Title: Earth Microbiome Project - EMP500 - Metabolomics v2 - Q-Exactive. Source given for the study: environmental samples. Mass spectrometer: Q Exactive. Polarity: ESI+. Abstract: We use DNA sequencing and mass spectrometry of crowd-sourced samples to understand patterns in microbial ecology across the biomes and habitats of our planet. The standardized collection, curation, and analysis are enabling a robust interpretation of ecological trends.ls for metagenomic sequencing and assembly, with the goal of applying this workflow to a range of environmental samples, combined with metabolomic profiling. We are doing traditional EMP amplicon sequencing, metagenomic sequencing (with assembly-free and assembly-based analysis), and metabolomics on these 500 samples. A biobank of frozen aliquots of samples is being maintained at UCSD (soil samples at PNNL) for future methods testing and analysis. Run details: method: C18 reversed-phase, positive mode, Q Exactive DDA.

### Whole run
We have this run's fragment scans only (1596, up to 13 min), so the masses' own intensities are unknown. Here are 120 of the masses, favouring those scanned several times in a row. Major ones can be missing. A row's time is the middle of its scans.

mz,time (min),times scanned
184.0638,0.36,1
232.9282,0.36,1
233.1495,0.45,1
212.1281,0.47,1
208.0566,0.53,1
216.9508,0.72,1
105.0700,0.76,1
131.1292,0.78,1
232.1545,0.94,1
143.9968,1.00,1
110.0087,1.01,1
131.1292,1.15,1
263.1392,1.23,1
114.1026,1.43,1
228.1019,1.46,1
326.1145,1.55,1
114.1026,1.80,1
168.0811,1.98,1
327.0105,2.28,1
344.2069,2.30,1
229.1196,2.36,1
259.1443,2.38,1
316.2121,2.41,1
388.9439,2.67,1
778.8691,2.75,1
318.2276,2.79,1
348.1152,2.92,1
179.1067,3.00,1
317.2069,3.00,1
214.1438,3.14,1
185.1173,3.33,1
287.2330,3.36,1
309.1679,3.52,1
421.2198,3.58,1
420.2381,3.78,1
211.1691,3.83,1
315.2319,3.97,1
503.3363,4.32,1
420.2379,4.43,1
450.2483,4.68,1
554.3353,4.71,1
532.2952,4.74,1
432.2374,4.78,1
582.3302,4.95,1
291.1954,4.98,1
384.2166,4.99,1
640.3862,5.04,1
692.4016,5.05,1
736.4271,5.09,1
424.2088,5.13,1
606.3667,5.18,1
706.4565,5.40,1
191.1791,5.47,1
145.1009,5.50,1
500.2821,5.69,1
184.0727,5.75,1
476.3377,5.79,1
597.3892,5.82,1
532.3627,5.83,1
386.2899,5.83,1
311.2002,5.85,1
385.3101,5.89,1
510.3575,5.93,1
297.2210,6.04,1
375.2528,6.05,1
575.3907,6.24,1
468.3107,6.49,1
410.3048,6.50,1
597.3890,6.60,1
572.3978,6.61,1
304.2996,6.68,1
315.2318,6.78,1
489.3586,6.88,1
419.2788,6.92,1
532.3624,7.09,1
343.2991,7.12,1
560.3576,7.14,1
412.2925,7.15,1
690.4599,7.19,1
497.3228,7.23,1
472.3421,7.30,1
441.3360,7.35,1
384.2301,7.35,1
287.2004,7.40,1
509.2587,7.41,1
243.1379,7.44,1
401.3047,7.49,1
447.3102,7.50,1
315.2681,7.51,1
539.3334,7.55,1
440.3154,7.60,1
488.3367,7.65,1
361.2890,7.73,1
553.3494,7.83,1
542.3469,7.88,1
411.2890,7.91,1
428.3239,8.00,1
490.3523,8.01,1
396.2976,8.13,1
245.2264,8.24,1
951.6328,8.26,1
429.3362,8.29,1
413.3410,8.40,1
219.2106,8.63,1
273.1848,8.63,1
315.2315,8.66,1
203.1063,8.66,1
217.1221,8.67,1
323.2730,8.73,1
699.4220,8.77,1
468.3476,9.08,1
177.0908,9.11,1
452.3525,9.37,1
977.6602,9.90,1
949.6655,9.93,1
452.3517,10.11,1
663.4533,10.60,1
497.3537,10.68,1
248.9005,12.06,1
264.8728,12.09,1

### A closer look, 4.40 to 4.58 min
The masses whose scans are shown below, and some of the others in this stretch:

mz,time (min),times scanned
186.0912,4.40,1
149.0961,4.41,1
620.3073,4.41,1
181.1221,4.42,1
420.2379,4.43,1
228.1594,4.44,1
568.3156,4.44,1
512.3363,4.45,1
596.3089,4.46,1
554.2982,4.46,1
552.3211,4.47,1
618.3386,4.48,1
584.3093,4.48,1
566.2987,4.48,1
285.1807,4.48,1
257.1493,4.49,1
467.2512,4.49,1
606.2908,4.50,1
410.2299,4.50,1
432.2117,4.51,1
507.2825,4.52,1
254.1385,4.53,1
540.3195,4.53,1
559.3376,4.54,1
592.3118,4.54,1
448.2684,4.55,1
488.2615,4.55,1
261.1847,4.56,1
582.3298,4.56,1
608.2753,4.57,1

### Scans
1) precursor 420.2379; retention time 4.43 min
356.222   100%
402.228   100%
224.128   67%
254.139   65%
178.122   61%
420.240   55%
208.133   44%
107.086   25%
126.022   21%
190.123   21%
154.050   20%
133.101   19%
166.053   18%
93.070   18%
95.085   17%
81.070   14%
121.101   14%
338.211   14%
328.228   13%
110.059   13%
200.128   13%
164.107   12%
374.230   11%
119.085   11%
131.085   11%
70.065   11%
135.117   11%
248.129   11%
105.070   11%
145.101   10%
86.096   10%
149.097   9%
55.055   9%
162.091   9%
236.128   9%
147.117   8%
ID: C23H34NO6+; most likely C23H33NO6 as [M+H]+. No structure assigned. (p = 0.79).
Peaks: m/z 55.055 C4H7+; m/z 70.065 C4H8N+; m/z 81.070 C6H9+; m/z 86.096 C5H12N+; m/z 93.070 C7H9+; m/z 95.085 C7H11+; m/z 105.070 C8H9+; m/z 107.086 C8H11+; m/z 110.059 C6H8NO+; m/z 119.085 C9H11+; m/z 131.085 C10H11+; m/z 145.101 C11H13+; m/z 147.117 C11H15+; m/z 154.050 C7H8NO3+; m/z 162.091 C10H12NO+; m/z 164.107 C10H14NO+; m/z 178.122 C11H16NO+; m/z 190.123 C12H16NO+; m/z 200.128 C10H18NO3+; m/z 208.133 C12H18NO2+; m/z 224.128 C12H18NO3+; m/z 236.128 C13H18NO3+; m/z 248.129 C14H18NO3+; m/z 254.139 C13H20NO4+; m/z 338.211 C22H28NO2+; m/z 356.222 C22H30NO3+; m/z 402.228 C23H32NO5+; m/z 420.240 precursor

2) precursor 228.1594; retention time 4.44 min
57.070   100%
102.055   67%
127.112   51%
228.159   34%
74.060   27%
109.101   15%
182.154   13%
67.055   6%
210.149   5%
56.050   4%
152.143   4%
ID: The ion is C12H22NO3+. (p = 1.00). Likely class: Carboxylic acids and derivatives.
Peaks: m/z 56.050 C3H6N+; m/z 57.070 C4H9+; m/z 67.055 C5H7+; m/z 74.060 C3H8NO+; m/z 102.055 C4H8NO2+; m/z 109.101 C8H13+; m/z 127.112 C8H15O+; m/z 182.154 C11H20NO+; m/z 210.149 C12H20NO2+; m/z 228.159 precursor

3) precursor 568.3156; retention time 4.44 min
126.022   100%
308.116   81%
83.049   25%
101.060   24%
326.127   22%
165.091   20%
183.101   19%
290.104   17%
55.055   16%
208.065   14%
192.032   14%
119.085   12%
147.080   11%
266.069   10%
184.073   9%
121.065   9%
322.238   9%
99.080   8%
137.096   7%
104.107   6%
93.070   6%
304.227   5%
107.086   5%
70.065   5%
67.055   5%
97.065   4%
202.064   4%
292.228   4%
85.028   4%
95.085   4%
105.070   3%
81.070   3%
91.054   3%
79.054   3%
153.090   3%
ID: Low-mass fragments fit 137.096 C9H13O+, 121.065 C8H9O+, 119.085 C9H11+, 107.086 C8H11+, 104.107 C5H14NO+, 101.060 C5H9O2+, 99.080 C6H11O+, 93.070 C7H9+, 83.049 C5H7O+, 55.055 C4H7+. Candidate ion formulas, none certain: C26H50NO10S+, score 0.10.

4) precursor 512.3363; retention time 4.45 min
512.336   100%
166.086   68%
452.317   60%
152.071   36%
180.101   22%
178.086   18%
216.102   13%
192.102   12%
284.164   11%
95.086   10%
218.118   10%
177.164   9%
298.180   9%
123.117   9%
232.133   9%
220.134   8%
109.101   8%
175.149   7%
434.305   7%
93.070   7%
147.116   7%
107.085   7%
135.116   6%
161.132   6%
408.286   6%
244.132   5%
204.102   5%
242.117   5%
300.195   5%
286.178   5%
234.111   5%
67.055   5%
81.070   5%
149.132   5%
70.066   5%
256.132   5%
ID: Neutral losses: C2H4O2 to 452.317. Candidate ion formulas, none certain: C31H46NO5+, score 0.85. Assuming C31H46NO5+: assigned product ions: 452.317 C29H42NO3+, 434.305 C29H40NO2+, 300.195 C19H26NO2+, 298.180 C19H24NO2+, 284.164 C18H22NO2+, 242.117 C15H16NO2+, 234.111 C13H16NO3+, 232.133 C14H18NO2+, 218.118 C13H16NO2+, 216.102 C13H14NO2+, 204.102 C12H14NO2+, 192.102 C11H14NO2+, 180.101 C10H14NO2+, 178.086 C10H12NO2+, 177.164 C13H21+, 175.149 C13H19+, 166.086 C9H12NO2+, 161.132 C12H17+, 152.071 C8H10NO2+, 149.132 C11H17+, 147.116 C11H15+, 109.101 C8H13+, 107.085 C8H11+, 95.086 C7H11+, 93.070 C7H9+, 81.070 C6H9+, 70.066 C4H8N+, 67.055 C5H7+.

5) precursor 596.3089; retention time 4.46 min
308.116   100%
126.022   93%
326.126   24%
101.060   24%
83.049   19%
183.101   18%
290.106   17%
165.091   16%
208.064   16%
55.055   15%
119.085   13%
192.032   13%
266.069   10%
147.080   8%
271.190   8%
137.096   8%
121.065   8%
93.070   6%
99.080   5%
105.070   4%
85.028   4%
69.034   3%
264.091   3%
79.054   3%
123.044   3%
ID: Candidate ion formulas, none certain: C27H50NO11S+, score 0.65. Assuming C27H50NO11S+: peaks explained: 326.126 C12H24NO7S+, 308.116 C12H22NO6S+, 290.106 C12H20NO5S+, 271.190 C15H27O4+, 266.069 C9H16NO6S+, 208.064 C7H14NO4S+, 192.032 C6H10NO4S+, 183.101 C10H15O3+, 165.091 C10H13O2+, 147.080 C10H11O+, 137.096 C9H13O+, 121.065 C8H9O+, 119.085 C9H11+, 101.060 C5H9O2+, 99.080 C6H11O+, 93.070 C7H9+, 83.049 C5H7O+, 55.055 C4H7+.

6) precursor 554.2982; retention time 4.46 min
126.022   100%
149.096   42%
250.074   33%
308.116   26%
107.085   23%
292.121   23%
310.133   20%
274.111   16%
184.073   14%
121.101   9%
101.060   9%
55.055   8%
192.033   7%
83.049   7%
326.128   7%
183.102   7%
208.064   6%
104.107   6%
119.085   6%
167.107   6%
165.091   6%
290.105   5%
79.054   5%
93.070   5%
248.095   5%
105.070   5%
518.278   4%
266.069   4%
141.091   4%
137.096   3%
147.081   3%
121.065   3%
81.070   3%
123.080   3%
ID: Ion formula probably C25H48NO10S+. Another ion of the same compound would help confirm this. (p = 0.62).
Peaks: m/z 55.055 C4H7+; m/z 79.054 C6H7+; m/z 83.049 C5H7O+; m/z 93.070 C7H9+; m/z 101.060 C5H9O2+; m/z 104.107 C5H14NO+; m/z 105.070 C8H9+; m/z 107.085 C8H11+; m/z 119.085 C9H11+; m/z 126.022 C2H8NO3S+; m/z 149.096 C10H13O+; m/z 165.091 C10H13O2+; m/z 167.107 C10H15O2+; m/z 183.102 C10H15O3+; m/z 192.033 C6H10NO4S+; m/z 208.064 C7H14NO4S+; m/z 248.095 C10H18NO4S+; m/z 250.074 C9H16NO5S+; m/z 274.111 C12H20NO4S+; m/z 290.105 C12H20NO5S+; m/z 292.121 C12H22NO5S+; m/z 308.116 C12H22NO6S+; m/z 310.133 C12H24NO6S+; m/z 326.128 C12H24NO7S+

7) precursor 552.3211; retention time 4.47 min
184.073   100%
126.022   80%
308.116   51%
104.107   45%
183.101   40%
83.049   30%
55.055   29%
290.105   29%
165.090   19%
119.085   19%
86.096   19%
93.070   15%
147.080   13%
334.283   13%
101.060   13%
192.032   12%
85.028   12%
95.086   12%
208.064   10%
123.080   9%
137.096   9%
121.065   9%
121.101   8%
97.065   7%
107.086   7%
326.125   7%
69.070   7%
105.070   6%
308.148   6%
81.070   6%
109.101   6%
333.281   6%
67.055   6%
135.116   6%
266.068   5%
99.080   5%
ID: Low-mass fragments fit 137.096 C9H13O+, 123.080 C8H11O+, 121.065 C8H9O+, 119.085 C9H11+, 109.101 C8H13+, 107.086 C8H11+, 105.070 C8H9+, 104.107 C5H14NO+, 101.060 C5H9O2+, 97.065 C6H9O+, 95.086 C7H11+, 93.070 C7H9+, 86.096 C5H12N+, 85.028 C4H5O2+, 83.049 C5H7O+, 81.070 C6H9+, 69.070 C5H9+, 67.055 C5H7+, 55.055 C4H7+.

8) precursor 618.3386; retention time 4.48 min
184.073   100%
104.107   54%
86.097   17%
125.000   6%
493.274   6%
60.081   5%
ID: C30H53NO10P+; most likely C30H52NO10P as [M+H]+. No structure assigned. (p = 0.74). Likely class: Glycerophospholipids.
Peaks: m/z 60.081 C3H10N+; m/z 86.097 C5H12N+; m/z 104.107 C5H14NO+; m/z 125.000 C2H6O4P+; m/z 184.073 C5H15NO4P+

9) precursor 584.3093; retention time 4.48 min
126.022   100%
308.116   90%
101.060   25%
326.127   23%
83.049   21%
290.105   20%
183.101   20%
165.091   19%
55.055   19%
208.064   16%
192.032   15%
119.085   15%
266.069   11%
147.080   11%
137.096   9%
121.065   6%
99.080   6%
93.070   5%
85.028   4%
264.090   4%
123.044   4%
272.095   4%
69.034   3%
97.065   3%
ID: Ion formula probably C26H50NO11S+. Another ion of the same compound would help confirm this. (p = 0.76).
Peaks: m/z 55.055 C4H7+; m/z 83.049 C5H7O+; m/z 93.070 C7H9+; m/z 99.080 C6H11O+; m/z 101.060 C5H9O2+; m/z 119.085 C9H11+; m/z 121.065 C8H9O+; m/z 126.022 C2H8NO3S+; m/z 137.096 C9H13O+; m/z 147.080 C10H11O+; m/z 165.091 C10H13O2+; m/z 183.101 C10H15O3+; m/z 192.032 C6H10NO4S+; m/z 208.064 C7H14NO4S+; m/z 266.069 C9H16NO6S+; m/z 290.105 C12H20NO5S+; m/z 308.116 C12H22NO6S+; m/z 326.127 C12H24NO7S+

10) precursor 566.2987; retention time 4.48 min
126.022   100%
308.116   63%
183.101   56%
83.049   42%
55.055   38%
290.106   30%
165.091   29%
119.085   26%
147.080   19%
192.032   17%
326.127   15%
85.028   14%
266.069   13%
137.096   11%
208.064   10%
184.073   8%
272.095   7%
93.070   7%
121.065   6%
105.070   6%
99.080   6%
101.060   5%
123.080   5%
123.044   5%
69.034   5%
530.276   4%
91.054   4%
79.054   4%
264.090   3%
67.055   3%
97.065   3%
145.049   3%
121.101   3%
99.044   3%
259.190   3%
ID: Ion formula probably C26H48NO10S+. (p = 0.78).
Peaks: m/z 55.055 C4H7+; m/z 69.034 C4H5O+; m/z 83.049 C5H7O+; m/z 85.028 C4H5O2+; m/z 91.054 C7H7+; m/z 93.070 C7H9+; m/z 99.080 C6H11O+; m/z 101.060 C5H9O2+; m/z 105.070 C8H9+; m/z 119.085 C9H11+; m/z 121.065 C8H9O+; m/z 123.044 C7H7O2+; m/z 123.080 C8H11O+; m/z 126.022 C2H8NO3S+; m/z 137.096 C9H13O+; m/z 147.080 C10H11O+; m/z 165.091 C10H13O2+; m/z 183.101 C10H15O3+; m/z 192.032 C6H10NO4S+; m/z 208.064 C7H14NO4S+; m/z 266.069 C9H16NO6S+; m/z 272.095 C12H18NO4S+; m/z 290.106 C12H20NO5S+; m/z 308.116 C12H22NO6S+; m/z 326.127 C12H24NO7S+

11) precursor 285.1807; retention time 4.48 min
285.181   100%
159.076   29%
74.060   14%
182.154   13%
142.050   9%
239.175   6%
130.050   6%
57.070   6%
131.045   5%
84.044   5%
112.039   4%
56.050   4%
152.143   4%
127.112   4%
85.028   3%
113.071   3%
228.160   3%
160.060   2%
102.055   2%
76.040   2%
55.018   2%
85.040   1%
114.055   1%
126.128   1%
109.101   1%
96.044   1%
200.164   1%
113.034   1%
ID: The ion is C14H25N2O4+. (p = 0.99). Likely class: Carboxylic acids and derivatives.
Peaks: m/z 55.018 C3H3O+; m/z 56.050 C3H6N+; m/z 57.070 C4H9+; m/z 74.060 C3H8NO+; m/z 76.040 C2H6NO2+; m/z 84.044 C4H6NO+; m/z 85.028 C4H5O2+; m/z 85.040 C3H5N2O+; m/z 96.044 C5H6NO+; m/z 102.055 C4H8NO2+; m/z 109.101 C8H13+; m/z 112.039 C5H6NO2+; m/z 113.071 C5H9N2O+; m/z 114.055 C5H8NO2+; m/z 126.128 C8H16N+; m/z 127.112 C8H15O+; m/z 130.050 C5H8NO3+; m/z 131.045 C4H7N2O3+; m/z 142.050 C6H8NO3+; m/z 152.143 C10H18N+; m/z 159.076 C6H11N2O3+; m/z 160.060 C6H10NO4+; m/z 182.154 C11H20NO+; m/z 228.160 C12H22NO3+; m/z 239.175 C13H23N2O2+; m/z 285.181 precursor

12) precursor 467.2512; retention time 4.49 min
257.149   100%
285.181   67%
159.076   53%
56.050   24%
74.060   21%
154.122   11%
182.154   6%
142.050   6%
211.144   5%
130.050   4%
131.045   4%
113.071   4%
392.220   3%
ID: Low-mass fragments fit 159.076 C6H11N2O3+, 154.122 C9H16NO+, 142.050 C6H8NO3+, 74.060 C3H8NO+, 56.050 C3H6N+.

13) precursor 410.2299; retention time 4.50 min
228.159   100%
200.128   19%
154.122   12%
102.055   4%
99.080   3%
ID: Candidate ion formulas, none certain: C18H37NO7P+, score 0.70. Assuming C18H37NO7P+: assigned ions: 228.159 C12H22NO3+, 200.128 C10H18NO3+, 154.122 C9H16NO+, 102.055 C4H8NO2+.

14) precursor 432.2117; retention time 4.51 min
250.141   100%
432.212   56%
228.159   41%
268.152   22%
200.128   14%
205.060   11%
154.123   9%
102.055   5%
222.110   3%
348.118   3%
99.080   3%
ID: Candidate ion formulas, none certain: C18H36NNaO7P+, score 0.69. Top candidate: [M+Na]+ of C18H36NO7P. Assuming C18H36NNaO7P+: peaks explained: 268.152 C12H23NNaO4+, 250.141 C12H21NNaO3+, 228.159 C12H22NO3+, 205.060 C6H15NaO4P+, 200.128 C10H18NO3+, 154.123 C9H16NO+, 102.055 C4H8NO2+.

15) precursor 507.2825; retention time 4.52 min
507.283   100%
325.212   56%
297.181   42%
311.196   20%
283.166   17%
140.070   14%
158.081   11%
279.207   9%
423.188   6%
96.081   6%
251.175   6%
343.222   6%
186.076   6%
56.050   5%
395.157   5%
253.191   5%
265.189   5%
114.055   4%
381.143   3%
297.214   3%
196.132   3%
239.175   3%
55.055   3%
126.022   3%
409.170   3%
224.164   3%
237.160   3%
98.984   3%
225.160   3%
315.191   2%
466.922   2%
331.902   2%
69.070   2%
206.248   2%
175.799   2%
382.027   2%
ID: Low-mass fragments fit 158.081 C7H12NO3+, 140.070 C7H10NO2+, 114.055 C5H8NO2+, 96.081 C6H10N+, 56.050 C3H6N+, 55.055 C4H7+. Candidate ion formulas, none certain: C28H40N2NaO5+, score 0.08.

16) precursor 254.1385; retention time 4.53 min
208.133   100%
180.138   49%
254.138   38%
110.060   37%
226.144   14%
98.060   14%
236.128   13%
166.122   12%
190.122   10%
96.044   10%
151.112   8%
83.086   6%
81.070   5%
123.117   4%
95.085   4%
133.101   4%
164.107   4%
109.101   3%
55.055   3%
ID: The ion is C13H20NO4+. (p = 1.00).
Peaks: m/z 81.070 C6H9+; m/z 83.086 C6H11+; m/z 95.085 C7H11+; m/z 96.044 C5H6NO+; m/z 98.060 C5H8NO+; m/z 110.060 C6H8NO+; m/z 151.112 C10H15O+; m/z 166.122 C10H16NO+; m/z 180.138 C11H18NO+; m/z 190.122 C12H16NO+; m/z 208.133 C12H18NO2+; m/z 226.144 C12H20NO3+; m/z 236.128 C13H18NO3+; m/z 254.138 precursor

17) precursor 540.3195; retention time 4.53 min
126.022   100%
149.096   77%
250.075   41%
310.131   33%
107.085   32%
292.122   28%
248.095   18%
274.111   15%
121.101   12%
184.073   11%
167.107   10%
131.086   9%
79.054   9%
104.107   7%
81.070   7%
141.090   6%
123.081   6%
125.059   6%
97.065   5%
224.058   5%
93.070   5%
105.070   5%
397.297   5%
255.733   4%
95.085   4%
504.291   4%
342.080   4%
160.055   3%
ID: Candidate ion formulas, none certain: C25H50NO9S+, score 0.81. Assuming C25H50NO9S+: assigned ions: 310.131 C12H24NO6S+, 292.122 C12H22NO5S+, 274.111 C12H20NO4S+, 250.075 C9H16NO5S+, 248.095 C10H18NO4S+, 224.058 C7H14NO5S+, 167.107 C10H15O2+, 149.096 C10H13O+, 141.090 C8H13O2+, 131.086 C10H11+, 125.059 C7H9O2+, 123.081 C8H11O+, 107.085 C8H11+, 105.070 C8H9+, 97.065 C6H9O+, 93.070 C7H9+, 81.070 C6H9+, 79.054 C6H7+.

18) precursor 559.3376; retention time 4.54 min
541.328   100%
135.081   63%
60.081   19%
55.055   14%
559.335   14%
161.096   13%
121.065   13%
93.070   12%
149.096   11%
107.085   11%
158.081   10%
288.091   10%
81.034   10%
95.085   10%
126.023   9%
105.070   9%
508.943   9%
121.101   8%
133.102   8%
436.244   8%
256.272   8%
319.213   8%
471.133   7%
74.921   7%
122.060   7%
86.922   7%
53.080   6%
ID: Ion formula probably C31H47N2O7+. This scan alone may not settle the call. (p = 0.80).
Peaks: m/z 55.055 C4H7+; m/z 60.081 C3H10N+; m/z 81.034 C5H5O+; m/z 93.070 C7H9+; m/z 95.085 C7H11+; m/z 105.070 C8H9+; m/z 107.085 C8H11+; m/z 121.065 C8H9O+; m/z 122.060 C7H8NO+; m/z 135.081 C9H11O+; m/z 149.096 C10H13O+; m/z 158.081 C7H12NO3+; m/z 161.096 C11H13O+; m/z 541.328 C31H45N2O6+; m/z 559.335 precursor

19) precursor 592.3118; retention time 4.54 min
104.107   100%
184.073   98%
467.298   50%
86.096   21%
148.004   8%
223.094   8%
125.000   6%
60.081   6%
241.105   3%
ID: Low-mass fragments fit 104.107 C5H14NO+, 86.096 C5H12N+, 60.081 C3H10N+.

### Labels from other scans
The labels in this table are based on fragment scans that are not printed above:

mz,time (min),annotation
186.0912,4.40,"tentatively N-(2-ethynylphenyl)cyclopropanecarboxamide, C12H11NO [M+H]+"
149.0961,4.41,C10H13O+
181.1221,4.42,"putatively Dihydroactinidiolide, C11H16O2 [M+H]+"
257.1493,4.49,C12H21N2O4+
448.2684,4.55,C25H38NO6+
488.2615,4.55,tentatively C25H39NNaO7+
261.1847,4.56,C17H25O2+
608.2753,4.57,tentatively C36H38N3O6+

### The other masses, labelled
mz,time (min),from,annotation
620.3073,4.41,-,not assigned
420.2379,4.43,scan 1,probably C23H33NO6 [M+H]+
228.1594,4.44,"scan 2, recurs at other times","C12H22NO3+ (perhaps background, or a peak's tail)"
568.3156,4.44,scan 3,not assigned
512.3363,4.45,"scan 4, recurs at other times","not assigned (perhaps background, or a peak's tail)"
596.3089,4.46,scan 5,not assigned
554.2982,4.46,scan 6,tentatively C25H48NO10S+
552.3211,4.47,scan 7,not assigned
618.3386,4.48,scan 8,probably C30H52NO10P [M+H]+
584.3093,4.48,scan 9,tentatively C26H50NO11S+
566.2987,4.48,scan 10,tentatively C26H48NO10S+
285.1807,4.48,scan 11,C14H25N2O4+
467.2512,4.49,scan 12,not assigned
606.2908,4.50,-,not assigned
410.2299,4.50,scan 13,not assigned
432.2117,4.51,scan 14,not assigned
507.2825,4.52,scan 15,not assigned
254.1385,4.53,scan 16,C13H20NO4+
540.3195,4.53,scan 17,not assigned
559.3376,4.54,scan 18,tentatively C31H47N2O7+
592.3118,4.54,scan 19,not assigned
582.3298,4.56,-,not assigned